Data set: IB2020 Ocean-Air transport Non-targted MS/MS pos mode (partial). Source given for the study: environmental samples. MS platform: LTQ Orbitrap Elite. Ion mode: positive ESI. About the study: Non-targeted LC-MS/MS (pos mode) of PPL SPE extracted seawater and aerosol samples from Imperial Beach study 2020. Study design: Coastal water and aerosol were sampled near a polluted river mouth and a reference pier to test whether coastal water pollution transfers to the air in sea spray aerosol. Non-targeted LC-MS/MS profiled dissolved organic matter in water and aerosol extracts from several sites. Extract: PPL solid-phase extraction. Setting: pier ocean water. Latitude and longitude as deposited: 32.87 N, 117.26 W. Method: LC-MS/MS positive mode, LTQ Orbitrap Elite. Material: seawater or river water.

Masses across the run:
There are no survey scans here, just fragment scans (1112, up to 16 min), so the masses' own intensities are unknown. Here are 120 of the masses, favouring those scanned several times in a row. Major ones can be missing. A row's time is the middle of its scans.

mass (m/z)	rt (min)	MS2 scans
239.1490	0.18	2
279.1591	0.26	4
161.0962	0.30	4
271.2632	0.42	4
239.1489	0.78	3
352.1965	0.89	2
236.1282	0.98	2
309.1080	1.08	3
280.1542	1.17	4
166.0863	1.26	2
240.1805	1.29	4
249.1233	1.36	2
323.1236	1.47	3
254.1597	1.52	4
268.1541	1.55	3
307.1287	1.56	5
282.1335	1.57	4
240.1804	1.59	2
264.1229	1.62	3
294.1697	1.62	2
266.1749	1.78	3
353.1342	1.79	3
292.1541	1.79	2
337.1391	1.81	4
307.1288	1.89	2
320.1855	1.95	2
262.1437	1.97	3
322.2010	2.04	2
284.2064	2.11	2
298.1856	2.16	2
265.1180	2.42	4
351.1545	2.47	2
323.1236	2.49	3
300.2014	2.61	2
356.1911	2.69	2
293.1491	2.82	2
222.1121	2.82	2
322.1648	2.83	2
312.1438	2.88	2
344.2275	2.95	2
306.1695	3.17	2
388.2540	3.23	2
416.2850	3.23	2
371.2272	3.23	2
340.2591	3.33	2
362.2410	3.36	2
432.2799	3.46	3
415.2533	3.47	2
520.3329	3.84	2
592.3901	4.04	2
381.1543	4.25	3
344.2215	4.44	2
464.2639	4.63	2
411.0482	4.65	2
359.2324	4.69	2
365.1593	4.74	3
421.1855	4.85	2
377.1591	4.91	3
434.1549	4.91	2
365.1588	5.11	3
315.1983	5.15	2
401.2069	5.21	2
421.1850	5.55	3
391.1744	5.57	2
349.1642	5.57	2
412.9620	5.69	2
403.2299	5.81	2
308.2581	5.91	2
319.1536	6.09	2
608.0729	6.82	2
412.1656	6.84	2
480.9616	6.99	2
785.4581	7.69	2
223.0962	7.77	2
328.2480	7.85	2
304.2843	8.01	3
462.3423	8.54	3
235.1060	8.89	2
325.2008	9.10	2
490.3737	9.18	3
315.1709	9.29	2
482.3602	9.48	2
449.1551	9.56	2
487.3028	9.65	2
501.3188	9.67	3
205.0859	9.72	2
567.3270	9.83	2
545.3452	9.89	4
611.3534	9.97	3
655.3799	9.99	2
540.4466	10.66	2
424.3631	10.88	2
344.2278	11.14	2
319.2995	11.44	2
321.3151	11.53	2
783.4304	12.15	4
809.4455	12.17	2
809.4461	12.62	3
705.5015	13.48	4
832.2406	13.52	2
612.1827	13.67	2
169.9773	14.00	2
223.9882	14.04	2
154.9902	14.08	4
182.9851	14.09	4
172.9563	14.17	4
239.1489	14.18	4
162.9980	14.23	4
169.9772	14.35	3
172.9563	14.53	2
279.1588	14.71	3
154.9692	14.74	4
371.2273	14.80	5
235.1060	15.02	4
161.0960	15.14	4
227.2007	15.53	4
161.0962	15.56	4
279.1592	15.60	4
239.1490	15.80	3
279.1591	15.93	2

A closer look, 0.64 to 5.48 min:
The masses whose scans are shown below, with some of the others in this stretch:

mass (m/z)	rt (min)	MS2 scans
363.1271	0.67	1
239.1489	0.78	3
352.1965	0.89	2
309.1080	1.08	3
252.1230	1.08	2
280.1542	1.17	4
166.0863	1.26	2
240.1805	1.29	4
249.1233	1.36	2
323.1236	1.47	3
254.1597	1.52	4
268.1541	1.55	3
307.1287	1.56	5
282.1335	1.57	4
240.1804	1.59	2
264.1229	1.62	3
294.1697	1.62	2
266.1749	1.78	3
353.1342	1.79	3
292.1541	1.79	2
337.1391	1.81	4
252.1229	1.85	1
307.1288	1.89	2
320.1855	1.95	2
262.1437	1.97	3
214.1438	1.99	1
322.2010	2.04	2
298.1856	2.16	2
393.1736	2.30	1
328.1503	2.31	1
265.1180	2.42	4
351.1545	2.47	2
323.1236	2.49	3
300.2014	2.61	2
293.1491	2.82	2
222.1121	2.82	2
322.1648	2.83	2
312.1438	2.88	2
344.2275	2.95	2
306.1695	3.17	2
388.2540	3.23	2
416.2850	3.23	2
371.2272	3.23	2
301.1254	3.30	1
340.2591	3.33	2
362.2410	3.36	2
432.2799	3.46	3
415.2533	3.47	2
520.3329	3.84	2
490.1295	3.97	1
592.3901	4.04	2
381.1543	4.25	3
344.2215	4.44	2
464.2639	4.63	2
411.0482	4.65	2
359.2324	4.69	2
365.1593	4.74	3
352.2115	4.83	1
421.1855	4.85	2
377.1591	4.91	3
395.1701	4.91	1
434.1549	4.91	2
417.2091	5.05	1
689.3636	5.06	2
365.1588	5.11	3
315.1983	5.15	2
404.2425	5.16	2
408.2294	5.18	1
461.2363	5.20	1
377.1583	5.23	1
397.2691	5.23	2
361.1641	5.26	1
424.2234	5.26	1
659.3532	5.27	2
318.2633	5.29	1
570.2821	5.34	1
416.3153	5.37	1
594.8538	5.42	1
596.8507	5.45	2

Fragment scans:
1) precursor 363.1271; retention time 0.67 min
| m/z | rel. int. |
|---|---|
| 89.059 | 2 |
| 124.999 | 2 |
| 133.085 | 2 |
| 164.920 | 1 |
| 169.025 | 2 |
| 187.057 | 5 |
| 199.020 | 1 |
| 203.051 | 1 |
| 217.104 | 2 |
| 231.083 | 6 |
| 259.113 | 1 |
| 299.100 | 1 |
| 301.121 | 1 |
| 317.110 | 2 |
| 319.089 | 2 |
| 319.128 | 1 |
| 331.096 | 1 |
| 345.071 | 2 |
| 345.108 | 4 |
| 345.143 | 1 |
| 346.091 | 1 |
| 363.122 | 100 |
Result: Precursor loses C5H8O4 to 231.083. Small ions: 133.085 C6H13O3+, 89.059 C4H9O2+. No formula scored well. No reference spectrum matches.

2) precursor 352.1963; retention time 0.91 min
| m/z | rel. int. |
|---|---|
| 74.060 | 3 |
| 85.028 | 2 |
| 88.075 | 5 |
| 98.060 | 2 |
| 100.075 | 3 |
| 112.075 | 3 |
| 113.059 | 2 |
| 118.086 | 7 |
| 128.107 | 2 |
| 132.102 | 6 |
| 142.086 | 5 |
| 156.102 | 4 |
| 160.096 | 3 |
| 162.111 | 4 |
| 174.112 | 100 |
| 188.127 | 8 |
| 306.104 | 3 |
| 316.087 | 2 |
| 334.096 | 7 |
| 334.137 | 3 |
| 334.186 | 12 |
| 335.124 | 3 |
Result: Ion formula C15H30NO8+; adduct and structure open.
Peak assignments: m/z 88.075 C4H10NO+; m/z 118.086 C5H12NO2+; m/z 132.102 C6H14NO2+; m/z 142.086 C7H12NO2+; m/z 156.102 C8H14NO2+ loss of C7H16O6; m/z 162.111 C7H16NO3+ loss of C8H14O5; m/z 174.112 C8H16NO3+ loss of C7H14O5; m/z 188.127 C9H18NO3+ loss of C6H12O5; m/z 334.186 C15H28NO7+ loss of H2O

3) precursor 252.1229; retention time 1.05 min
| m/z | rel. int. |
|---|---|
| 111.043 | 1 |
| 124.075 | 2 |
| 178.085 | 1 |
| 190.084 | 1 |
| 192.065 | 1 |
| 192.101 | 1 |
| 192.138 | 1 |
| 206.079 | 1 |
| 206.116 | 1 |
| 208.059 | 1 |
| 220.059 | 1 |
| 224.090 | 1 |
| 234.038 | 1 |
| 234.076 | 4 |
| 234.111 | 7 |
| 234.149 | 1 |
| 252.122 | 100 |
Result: C13H18NO4+; most likely C13H17NO4 as [M+H]+. No structure assigned.
Peak assignments: m/z 111.043 C6H7O2+ loss of C7H11NO2; m/z 124.075 C7H10NO+ loss of C6H8O3; m/z 178.085 C10H12NO2+ loss of C3H6O2; m/z 190.084 C11H12NO2+ loss of C2H6O2; m/z 192.065 C10H10NO3+ loss of C3H8O; m/z 192.101 C11H14NO2+ loss of C2H4O2; m/z 206.116 C12H16NO2+ loss of CH2O2; m/z 208.059 C10H10NO4+ loss of C3H8; m/z 224.090 C11H14NO4+ loss of C2H4; m/z 234.111 C13H16NO3+ loss of H2O; m/z 252.122 C13H18NO4+ (precursor)

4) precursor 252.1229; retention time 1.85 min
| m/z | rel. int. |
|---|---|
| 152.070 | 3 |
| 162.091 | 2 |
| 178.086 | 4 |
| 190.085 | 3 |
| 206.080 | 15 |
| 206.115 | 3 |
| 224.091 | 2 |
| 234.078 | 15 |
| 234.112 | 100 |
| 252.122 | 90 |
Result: C13H18NO4+; most likely C13H17NO4 as [M+H]+. No structure assigned.
Peak assignments: m/z 206.080 C11H12NO3+ loss of C2H6O; m/z 234.112 C13H16NO3+ loss of H2O; m/z 252.122 C13H18NO4+ (precursor)

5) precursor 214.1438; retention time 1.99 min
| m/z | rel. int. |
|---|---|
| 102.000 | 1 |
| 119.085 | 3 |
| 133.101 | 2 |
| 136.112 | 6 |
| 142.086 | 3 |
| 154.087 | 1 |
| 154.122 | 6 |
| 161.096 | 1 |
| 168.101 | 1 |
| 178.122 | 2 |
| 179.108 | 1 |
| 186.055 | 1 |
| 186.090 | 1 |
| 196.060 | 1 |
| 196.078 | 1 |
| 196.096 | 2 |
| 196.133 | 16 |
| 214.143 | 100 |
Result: C11H20NO3+; most likely C11H19NO3 as [M+H]+. No structure assigned.
Peak assignments: m/z 119.085 C9H11+; m/z 133.101 C10H13+; m/z 136.112 C9H14N+ loss of C2H6O3; m/z 142.086 C7H12NO2+ loss of C4H8O; m/z 154.087 C8H12NO2+ loss of C3H8O; m/z 154.122 C9H16NO+ loss of C2H4O2; m/z 161.096 C11H13O+ loss of 2 H2O + NH3; m/z 168.101 C9H14NO2+ loss of C2H6O; m/z 178.122 C11H16NO+ loss of 2 H2O; m/z 196.133 C11H18NO2+ loss of H2O; m/z 214.143 C11H20NO3+ (precursor)

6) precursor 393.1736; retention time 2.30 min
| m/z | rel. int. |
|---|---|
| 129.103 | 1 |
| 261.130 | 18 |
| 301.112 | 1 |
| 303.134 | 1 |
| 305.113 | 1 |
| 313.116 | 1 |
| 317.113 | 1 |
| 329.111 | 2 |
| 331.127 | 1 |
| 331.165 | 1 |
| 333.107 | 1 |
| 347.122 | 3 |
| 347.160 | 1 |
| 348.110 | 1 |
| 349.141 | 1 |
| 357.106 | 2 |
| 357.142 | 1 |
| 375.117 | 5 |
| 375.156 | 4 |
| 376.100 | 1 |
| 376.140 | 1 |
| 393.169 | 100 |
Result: Ion formula probably C15H30NaO10+. This scan alone may not settle the call.
Peak assignments: m/z 261.130 C10H22NaO6+ loss of C5H8O4; m/z 393.169 C15H30NaO10+ (precursor)

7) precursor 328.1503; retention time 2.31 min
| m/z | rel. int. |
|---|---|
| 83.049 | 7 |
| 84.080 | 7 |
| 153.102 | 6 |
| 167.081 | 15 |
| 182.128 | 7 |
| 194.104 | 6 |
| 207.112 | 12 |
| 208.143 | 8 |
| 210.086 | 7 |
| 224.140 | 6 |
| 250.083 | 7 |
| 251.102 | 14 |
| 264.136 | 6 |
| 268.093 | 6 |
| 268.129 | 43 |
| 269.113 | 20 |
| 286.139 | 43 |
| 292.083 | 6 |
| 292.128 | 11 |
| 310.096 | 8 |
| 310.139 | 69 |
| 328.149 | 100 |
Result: Ion formula probably C14H22N3O6+.
Peak assignments: m/z 83.049 C5H7O+; m/z 84.080 C5H10N+; m/z 153.102 C8H13N2O+ loss of C6H9NO5; m/z 167.081 C8H11N2O2+ loss of C6H11NO4; m/z 182.128 C9H16N3O+ loss of C5H6O5; m/z 207.112 C11H15N2O2+ loss of C3H7NO4; m/z 208.143 C11H18N3O+ loss of C3H4O5; m/z 210.086 C9H12N3O3+ loss of C5H10O3; m/z 250.083 C13H14O5+•; m/z 251.102 C12H15N2O4+ loss of C2H7NO2; m/z 269.113 C12H17N2O5+ loss of C2H5NO; m/z 286.139 C12H20N3O5+ loss of C2H2O; m/z 292.128 C14H18N3O4+ loss of 2 H2O; m/z 310.139 C14H20N3O5+ loss of H2O; m/z 328.149 C14H22N3O6+ (precursor)

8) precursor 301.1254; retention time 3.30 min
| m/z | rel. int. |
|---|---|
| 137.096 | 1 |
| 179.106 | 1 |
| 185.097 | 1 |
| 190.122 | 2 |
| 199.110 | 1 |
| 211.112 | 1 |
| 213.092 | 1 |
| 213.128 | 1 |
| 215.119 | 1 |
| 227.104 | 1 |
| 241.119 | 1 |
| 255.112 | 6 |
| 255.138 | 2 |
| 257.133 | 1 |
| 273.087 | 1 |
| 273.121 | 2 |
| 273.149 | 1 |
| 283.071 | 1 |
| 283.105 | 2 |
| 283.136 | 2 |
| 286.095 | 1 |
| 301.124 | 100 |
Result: Ion formula probably C12H22NaO7+. Another ion of the same compound would help confirm this.

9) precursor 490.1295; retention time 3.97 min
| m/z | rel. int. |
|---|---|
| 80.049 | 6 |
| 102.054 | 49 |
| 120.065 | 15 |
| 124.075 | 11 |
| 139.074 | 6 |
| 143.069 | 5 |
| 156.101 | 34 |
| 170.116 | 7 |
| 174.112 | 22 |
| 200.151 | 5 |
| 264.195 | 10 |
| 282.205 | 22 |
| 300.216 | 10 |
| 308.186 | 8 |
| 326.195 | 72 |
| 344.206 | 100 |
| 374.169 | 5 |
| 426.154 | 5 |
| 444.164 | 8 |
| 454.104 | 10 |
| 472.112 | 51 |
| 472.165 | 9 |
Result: Small ions: 174.112 C8H16NO3+, 170.116 C9H16NO2+, 156.101 C8H14NO2+, 143.069 C7H11O3+, 124.075 C7H10NO+, 120.065 C4H10NO3+, 102.054 C4H8NO2+, 80.049 C5H6N+. No formula scored well. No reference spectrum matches.

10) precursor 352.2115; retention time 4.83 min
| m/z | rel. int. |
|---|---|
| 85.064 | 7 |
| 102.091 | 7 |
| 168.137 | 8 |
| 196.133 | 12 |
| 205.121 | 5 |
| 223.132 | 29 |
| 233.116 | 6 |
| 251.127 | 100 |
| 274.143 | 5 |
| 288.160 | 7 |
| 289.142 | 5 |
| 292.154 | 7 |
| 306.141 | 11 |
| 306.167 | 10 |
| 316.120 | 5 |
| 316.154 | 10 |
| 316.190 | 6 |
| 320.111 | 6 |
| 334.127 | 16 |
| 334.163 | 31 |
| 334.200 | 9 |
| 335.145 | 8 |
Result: Small ions: 168.137 C10H18NO+, 102.091 C5H12NO+, 85.064 C5H9O+. No formula scored well. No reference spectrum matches.

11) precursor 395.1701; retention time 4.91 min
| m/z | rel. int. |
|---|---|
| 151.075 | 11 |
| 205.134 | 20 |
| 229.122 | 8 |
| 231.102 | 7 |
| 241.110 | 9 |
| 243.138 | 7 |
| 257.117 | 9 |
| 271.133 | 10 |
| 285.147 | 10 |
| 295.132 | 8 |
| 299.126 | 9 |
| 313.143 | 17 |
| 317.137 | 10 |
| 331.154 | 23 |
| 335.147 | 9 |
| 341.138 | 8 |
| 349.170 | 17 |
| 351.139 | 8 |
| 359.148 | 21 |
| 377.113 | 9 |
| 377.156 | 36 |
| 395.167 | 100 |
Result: C20H27O8+; most likely C20H26O8 as [M+H]+. No structure assigned.
Peak assignments: m/z 151.075 C9H11O2+; m/z 243.138 C16H19O2+ loss of C4H8O6; m/z 257.117 C16H17O3+ loss of C4H10O5; m/z 285.147 C18H21O3+ loss of C2H6O5; m/z 295.132 C19H19O3+; m/z 299.126 C18H19O4+; m/z 313.143 C19H21O4+; m/z 317.137 C18H21O5+ loss of C2H6O3; m/z 331.154 C19H23O5+ loss of CH2O2 + H2O; m/z 335.147 C18H23O6+ loss of C2H4O2; m/z 341.138 C20H21O5+ loss of 3 H2O; m/z 359.148 C20H23O6+ loss of 2 H2O; m/z 377.156 C20H25O7+ loss of H2O; m/z 395.167 C20H27O8+ (precursor)

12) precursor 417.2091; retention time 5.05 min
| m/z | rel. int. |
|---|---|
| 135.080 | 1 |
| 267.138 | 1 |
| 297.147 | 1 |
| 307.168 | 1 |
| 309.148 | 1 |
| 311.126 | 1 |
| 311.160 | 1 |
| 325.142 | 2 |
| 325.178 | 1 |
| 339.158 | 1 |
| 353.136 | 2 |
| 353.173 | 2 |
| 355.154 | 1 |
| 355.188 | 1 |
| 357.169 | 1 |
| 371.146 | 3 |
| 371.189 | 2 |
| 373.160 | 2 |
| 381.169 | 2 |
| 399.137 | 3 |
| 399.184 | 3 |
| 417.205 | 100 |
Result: Reads as metal adduct ion.

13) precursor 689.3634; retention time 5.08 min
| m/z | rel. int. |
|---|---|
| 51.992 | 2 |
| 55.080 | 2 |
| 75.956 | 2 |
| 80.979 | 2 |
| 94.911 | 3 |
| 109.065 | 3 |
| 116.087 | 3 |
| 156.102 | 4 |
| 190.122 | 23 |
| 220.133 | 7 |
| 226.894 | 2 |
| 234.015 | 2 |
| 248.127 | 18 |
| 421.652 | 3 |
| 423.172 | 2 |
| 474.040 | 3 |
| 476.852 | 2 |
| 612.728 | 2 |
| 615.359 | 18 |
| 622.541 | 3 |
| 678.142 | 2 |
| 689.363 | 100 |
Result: Precursor loses C2H2O3 to 615.359. Small ions: 109.065 C7H9O+. No formula scored well. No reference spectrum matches.

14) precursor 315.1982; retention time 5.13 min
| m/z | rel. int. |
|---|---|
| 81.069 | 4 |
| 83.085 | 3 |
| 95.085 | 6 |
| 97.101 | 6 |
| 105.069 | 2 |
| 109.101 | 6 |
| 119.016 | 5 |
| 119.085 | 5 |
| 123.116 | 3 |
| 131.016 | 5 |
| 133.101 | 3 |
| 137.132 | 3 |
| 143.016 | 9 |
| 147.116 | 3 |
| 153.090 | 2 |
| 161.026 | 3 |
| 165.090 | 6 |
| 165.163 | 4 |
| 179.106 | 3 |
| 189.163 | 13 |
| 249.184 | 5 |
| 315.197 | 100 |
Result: Ranked ion formulas (unconfirmed): C17H31O3S+ 0.55. Assuming C17H31O3S+: fragments: 249.184 C16H25O2+, 189.163 C14H21+, 179.106 C11H15O2+, 165.163 C12H21+, 165.090 C10H13O2+, 161.026 C6H9O3S+, 153.090 C9H13O2+, 147.116 C11H15+, 143.016 C6H7O2S+, 137.132 C10H17+, 133.101 C10H13+, 131.016 C5H7O2S+, 123.116 C9H15+, 119.085 C9H11+, 119.016 C4H7O2S+, 109.101 C8H13+, 105.069 C8H9+, 97.101 C7H13+, 95.085 C7H11+, 83.085 C6H11+, 81.069 C6H9+. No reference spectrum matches.

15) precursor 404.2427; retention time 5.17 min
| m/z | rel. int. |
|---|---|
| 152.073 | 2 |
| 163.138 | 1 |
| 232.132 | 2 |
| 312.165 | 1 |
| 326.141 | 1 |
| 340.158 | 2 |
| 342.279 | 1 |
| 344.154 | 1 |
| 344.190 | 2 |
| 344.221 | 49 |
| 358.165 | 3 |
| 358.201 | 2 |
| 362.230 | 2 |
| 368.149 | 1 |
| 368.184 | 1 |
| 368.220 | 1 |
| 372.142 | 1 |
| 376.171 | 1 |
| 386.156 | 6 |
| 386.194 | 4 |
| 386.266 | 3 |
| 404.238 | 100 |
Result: Precursor loses C2H4O2 to 344.221. Ranked ion formulas (unconfirmed): C23H34NO5+ 0.10. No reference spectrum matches.

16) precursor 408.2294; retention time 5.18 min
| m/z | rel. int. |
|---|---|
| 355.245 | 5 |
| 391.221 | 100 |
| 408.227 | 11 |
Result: Ion formula probably C23H35ClNO3+. This scan alone may not settle the call. Some main peaks are unassigned, so the spectrum may be mixed.

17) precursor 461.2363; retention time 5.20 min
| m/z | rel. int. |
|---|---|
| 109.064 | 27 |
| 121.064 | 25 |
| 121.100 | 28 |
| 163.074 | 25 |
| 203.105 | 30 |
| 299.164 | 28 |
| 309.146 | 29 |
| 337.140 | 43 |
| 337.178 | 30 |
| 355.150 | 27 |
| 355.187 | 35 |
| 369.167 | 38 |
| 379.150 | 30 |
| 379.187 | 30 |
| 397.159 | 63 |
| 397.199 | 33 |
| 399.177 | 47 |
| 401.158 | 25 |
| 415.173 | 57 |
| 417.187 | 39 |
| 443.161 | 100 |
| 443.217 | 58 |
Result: Small ions: 121.100 C9H13+, 109.064 C7H9O+. No formula scored well. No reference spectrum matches.

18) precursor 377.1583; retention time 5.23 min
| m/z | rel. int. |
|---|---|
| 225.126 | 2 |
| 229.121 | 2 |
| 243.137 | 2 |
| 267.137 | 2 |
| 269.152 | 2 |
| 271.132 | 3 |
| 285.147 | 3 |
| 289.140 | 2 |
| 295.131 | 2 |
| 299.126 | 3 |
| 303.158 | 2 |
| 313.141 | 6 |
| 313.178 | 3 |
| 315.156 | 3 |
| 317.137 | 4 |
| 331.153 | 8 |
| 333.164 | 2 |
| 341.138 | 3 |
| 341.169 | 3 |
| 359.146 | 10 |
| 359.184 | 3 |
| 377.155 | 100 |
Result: Precursor loses H2O to 359.146, C2H4O2 to 317.137, CH2O2 + H2O to 313.141, C2H2O3 to 303.158. Ranked ion formulas (unconfirmed): C20H25O7+ 0.90. The first would be C20H24O7 as [M+H]+. Assuming C20H25O7+: assigned ions: 359.146 C20H23O6+, 341.138 C20H21O5+, 331.153 C19H23O5+, 317.137 C18H21O5+, 313.141 C19H21O4+, 303.158 C18H23O4+, 299.126 C18H19O4+, 295.131 C19H19O3+, 285.147 C18H21O3+, 271.132 C17H19O3+, 269.152 C18H21O2+, 267.137 C18H19O2+, 243.137 C16H19O2+, 229.121 C15H17O2+, 225.126 C16H17O+. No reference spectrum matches.

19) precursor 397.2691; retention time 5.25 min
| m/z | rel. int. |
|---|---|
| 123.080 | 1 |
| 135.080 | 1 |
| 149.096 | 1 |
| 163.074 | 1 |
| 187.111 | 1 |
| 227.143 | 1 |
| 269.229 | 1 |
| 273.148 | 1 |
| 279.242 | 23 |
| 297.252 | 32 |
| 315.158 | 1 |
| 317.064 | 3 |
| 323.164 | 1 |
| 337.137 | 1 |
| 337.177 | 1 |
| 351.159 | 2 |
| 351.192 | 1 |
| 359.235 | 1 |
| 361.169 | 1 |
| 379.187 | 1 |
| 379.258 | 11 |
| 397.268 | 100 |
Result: Ion formula probably C21H37N2O5+.
Peak assignments: m/z 279.242 C17H31N2O+ loss of C4H6O4; m/z 297.252 C17H33N2O2+ loss of C4H4O3; m/z 379.258 C21H35N2O4+ loss of H2O; m/z 397.268 C21H37N2O5+ (precursor)

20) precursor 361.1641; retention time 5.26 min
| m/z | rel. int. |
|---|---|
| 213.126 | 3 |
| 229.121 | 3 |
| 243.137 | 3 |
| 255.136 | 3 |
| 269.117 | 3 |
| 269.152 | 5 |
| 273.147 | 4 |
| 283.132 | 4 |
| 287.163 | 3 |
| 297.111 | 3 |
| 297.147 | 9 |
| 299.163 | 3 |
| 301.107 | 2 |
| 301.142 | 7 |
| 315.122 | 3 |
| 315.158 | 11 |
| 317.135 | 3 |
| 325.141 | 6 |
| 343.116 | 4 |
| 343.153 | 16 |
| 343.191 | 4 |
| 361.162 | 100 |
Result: C20H25O6+; most likely C20H24O6 as [M+H]+. No structure assigned.
Peak assignments: m/z 213.126 C15H17O+ loss of C5H8O5; m/z 229.121 C15H17O2+ loss of C5H8O4; m/z 243.137 C16H19O2+ loss of C4H6O4; m/z 255.136 C17H19O2+ loss of C3H6O4; m/z 269.117 C17H17O3+ loss of C3H8O3; m/z 269.152 C18H21O2+ loss of C2H4O4; m/z 273.147 C17H21O3+ loss of C3H4O3; m/z 283.132 C18H19O3+ loss of C2H6O3; m/z 287.163 C18H23O3+ loss of C2H2O3; m/z 297.111 C18H17O4+; m/z 297.147 C19H21O3+ loss of CH2O2 + H2O; m/z 299.163 C19H23O3+ loss of CH2O3; m/z 301.107 C17H17O5+ loss of C3H8O; m/z 301.142 C18H21O4+ loss of C2H4O2; m/z 315.122 C18H19O5+ loss of C2H6O; m/z 315.158 C19H23O4+ loss of CH2O2; m/z 325.141 C20H21O4+ loss of 2 H2O; m/z 343.153 C20H23O5+ loss of H2O; m/z 361.162 C20H25O6+ (precursor)

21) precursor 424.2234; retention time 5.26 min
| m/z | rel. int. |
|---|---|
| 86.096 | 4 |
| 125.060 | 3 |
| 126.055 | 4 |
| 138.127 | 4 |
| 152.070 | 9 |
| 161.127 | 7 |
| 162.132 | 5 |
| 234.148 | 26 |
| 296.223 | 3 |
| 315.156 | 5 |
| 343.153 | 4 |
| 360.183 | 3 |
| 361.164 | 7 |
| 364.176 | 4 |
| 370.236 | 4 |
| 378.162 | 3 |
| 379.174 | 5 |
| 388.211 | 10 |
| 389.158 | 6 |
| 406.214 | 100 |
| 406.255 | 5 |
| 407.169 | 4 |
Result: Ion formula probably C23H35ClNO4+. This scan alone may not settle the call.

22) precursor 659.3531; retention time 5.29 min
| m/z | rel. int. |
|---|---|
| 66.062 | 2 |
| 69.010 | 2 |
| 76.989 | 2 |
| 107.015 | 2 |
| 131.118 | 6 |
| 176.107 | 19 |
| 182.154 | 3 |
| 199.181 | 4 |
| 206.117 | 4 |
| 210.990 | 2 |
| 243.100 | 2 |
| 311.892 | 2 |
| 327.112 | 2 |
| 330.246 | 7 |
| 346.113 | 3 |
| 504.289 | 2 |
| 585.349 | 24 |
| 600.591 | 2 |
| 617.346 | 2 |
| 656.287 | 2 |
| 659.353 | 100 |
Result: Precursor loses C2H2O3 to 585.349. Small ions: 131.118 C6H15N2O+. No formula scored well. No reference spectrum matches.

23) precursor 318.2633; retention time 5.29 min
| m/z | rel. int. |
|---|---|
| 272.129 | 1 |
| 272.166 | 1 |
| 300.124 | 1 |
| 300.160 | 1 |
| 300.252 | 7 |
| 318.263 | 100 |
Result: C17H36NO4+; most likely C17H35NO4 as [M+H]+. No structure assigned.
Peak assignments: m/z 300.252 C17H34NO3+ loss of H2O; m/z 318.263 C17H36NO4+ (precursor)
Candidates for C17H35NO4 [M+H]+, with the chance of each: batzellaside B, CCCCCCCCCC(O)CC1CC(O)C(O)C(CO)N1, p=28%; 2-(hydroxymethyl)-2-undecylpiperidine-3,4,5-triol, CCCCCCCCCCCC1(CO)NCC(O)C(O)C1O, p=11%; CCCCCCCCCCCC(O)C1NC(CO)C(O)C1O, p=11%; other, p=50%

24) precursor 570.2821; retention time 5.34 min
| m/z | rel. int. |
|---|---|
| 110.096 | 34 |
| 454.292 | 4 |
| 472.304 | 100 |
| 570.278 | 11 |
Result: Precursor loses H3PO4 to 472.304. Small ions: 110.096 C7H12N+. No formula scored well. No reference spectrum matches.

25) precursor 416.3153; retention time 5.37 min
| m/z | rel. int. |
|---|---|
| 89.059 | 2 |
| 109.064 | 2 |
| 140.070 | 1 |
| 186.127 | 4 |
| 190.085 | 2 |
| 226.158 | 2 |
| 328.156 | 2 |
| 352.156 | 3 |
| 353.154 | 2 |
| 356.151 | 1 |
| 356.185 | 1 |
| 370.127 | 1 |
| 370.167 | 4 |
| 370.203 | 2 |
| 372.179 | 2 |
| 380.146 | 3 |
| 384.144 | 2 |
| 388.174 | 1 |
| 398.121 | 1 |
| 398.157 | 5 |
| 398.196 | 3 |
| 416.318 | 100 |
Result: Small ions: 140.070 C7H10NO2+, 109.064 C7H9O+, 89.059 C4H9O2+. No formula scored well. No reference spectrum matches.

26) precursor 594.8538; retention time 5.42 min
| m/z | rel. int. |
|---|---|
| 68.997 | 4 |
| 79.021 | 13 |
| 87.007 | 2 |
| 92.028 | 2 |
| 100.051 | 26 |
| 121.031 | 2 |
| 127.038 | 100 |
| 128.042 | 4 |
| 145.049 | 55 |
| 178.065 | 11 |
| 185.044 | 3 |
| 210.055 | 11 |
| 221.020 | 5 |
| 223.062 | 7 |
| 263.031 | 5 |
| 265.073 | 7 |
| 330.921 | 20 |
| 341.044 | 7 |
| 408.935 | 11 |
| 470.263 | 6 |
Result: Small ions: 145.049 C6H9O4+, 127.038 C6H7O3+. No formula scored well. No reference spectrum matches.

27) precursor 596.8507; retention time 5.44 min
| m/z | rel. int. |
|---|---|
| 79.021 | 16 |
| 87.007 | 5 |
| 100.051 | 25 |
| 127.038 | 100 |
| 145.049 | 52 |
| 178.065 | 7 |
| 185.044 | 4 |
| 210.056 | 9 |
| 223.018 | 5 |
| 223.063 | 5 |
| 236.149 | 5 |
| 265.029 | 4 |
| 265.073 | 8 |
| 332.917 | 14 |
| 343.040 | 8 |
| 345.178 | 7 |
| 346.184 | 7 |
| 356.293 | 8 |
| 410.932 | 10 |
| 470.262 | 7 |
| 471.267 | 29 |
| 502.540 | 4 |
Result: Small ions: 145.049 C6H9O4+, 127.038 C6H7O3+, 87.007 C3H3O3+. No formula scored well. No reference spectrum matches.

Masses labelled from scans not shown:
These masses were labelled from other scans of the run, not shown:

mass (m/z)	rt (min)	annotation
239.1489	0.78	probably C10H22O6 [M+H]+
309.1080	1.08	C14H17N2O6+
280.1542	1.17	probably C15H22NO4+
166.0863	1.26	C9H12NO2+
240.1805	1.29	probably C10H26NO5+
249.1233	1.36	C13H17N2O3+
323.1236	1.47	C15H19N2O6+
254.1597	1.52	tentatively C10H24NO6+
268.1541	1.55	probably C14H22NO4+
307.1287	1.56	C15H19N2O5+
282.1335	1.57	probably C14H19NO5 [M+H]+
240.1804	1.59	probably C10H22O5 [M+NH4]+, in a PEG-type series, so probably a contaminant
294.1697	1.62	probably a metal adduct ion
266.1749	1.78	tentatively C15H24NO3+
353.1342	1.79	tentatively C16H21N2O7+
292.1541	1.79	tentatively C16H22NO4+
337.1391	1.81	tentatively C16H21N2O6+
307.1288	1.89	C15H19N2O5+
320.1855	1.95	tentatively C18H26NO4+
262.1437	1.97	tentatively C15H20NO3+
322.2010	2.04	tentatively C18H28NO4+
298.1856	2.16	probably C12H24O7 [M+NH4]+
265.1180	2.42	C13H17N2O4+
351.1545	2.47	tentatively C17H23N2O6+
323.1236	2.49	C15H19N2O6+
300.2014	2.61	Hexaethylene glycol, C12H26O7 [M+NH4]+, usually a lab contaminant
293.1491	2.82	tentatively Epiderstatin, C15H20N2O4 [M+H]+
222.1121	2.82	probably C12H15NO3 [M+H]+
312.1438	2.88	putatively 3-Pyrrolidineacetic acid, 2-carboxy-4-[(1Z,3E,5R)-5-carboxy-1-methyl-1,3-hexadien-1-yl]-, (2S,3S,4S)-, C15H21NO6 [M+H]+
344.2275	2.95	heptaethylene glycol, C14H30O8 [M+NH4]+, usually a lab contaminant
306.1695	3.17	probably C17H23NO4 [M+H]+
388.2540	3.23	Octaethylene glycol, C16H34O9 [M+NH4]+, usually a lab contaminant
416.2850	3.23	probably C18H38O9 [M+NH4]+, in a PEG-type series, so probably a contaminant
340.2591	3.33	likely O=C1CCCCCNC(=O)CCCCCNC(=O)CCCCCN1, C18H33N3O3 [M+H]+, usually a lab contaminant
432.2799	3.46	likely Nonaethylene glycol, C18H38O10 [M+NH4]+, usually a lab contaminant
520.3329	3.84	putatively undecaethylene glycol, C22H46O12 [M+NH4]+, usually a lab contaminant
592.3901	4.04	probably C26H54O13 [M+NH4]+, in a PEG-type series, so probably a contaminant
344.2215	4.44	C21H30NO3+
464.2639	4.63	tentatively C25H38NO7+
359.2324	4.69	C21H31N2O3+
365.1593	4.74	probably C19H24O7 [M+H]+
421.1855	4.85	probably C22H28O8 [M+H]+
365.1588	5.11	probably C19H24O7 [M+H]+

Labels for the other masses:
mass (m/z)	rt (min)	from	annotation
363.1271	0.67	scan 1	not assigned
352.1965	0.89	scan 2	C15H30NO8+
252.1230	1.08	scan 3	probably C13H17NO4 [M+H]+
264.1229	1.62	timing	probably [M+H-H2O]+ of the molecule that gives 282.1335 (C14H19NO5)
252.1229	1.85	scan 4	probably C13H17NO4 [M+H]+
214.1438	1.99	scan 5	probably C11H19NO3 [M+H]+
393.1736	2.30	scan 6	tentatively C15H30NaO10+
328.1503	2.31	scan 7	tentatively C14H22N3O6+
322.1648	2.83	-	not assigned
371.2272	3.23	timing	probably [M+H]+ of the molecule that gives 388.2540 (Octaethylene glycol), usually a lab contaminant
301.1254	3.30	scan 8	tentatively C12H22NaO7+
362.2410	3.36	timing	probably [M+Na]+ of the molecule that gives 340.2591 (likely O=C1CCCCCNC(=O)CCCCCNC(=O)CCCCCN1), usually a lab contaminant
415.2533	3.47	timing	probably [M+H]+ of the molecule that gives 432.2799 (likely Nonaethylene glycol), usually a lab contaminant
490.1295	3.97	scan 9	not assigned
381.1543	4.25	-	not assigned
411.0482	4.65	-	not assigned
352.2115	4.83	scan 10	not assigned
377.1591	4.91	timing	probably [M+H-H2O]+ of the molecule that gives 395.1701 (C20H26O8)
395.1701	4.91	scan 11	probably C20H26O8 [M+H]+
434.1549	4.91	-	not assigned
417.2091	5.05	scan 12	probably a metal adduct ion
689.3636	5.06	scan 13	not assigned
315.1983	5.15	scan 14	not assigned
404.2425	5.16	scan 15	not assigned
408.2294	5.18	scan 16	tentatively C23H35ClNO3+ (the spectrum may be mixed)
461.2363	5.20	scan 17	not assigned
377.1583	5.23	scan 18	not assigned
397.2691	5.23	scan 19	tentatively C21H37N2O5+
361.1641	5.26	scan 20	probably C20H24O6 [M+H]+
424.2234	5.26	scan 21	tentatively C23H35ClNO4+
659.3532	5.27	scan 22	not assigned
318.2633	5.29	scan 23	probably C17H35NO4 [M+H]+
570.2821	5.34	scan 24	not assigned
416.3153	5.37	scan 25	not assigned
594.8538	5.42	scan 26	not assigned
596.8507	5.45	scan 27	not assigned

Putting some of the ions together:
- At 1.57 min, 2 masses probably come from one molecule, C14H19NO5: 282.1335 [M+H]+ and 264.1229 [M+H-H2O]+.
- At 3.23 min, 2 masses probably come from one molecule, Octaethylene glycol (C16H34O9), usually a lab contaminant: 388.2540 [M+NH4]+ and 371.2272 [M+H]+.
- At 3.33 min, 2 masses probably come from one molecule, likely O=C1CCCCCNC(=O)CCCCCNC(=O)CCCCCN1 (C18H33N3O3), usually a lab contaminant: 340.2591 [M+H]+ and 362.2410 [M+Na]+.
- At 3.46 min, 2 masses probably come from one molecule, likely Nonaethylene glycol (C18H38O10), usually a lab contaminant: 432.2799 [M+NH4]+ and 415.2533 [M+H]+.
- At 4.91 min, 2 masses probably come from one molecule, C20H26O8: 395.1701 [M+H]+ and 377.1591 [M+H-H2O]+.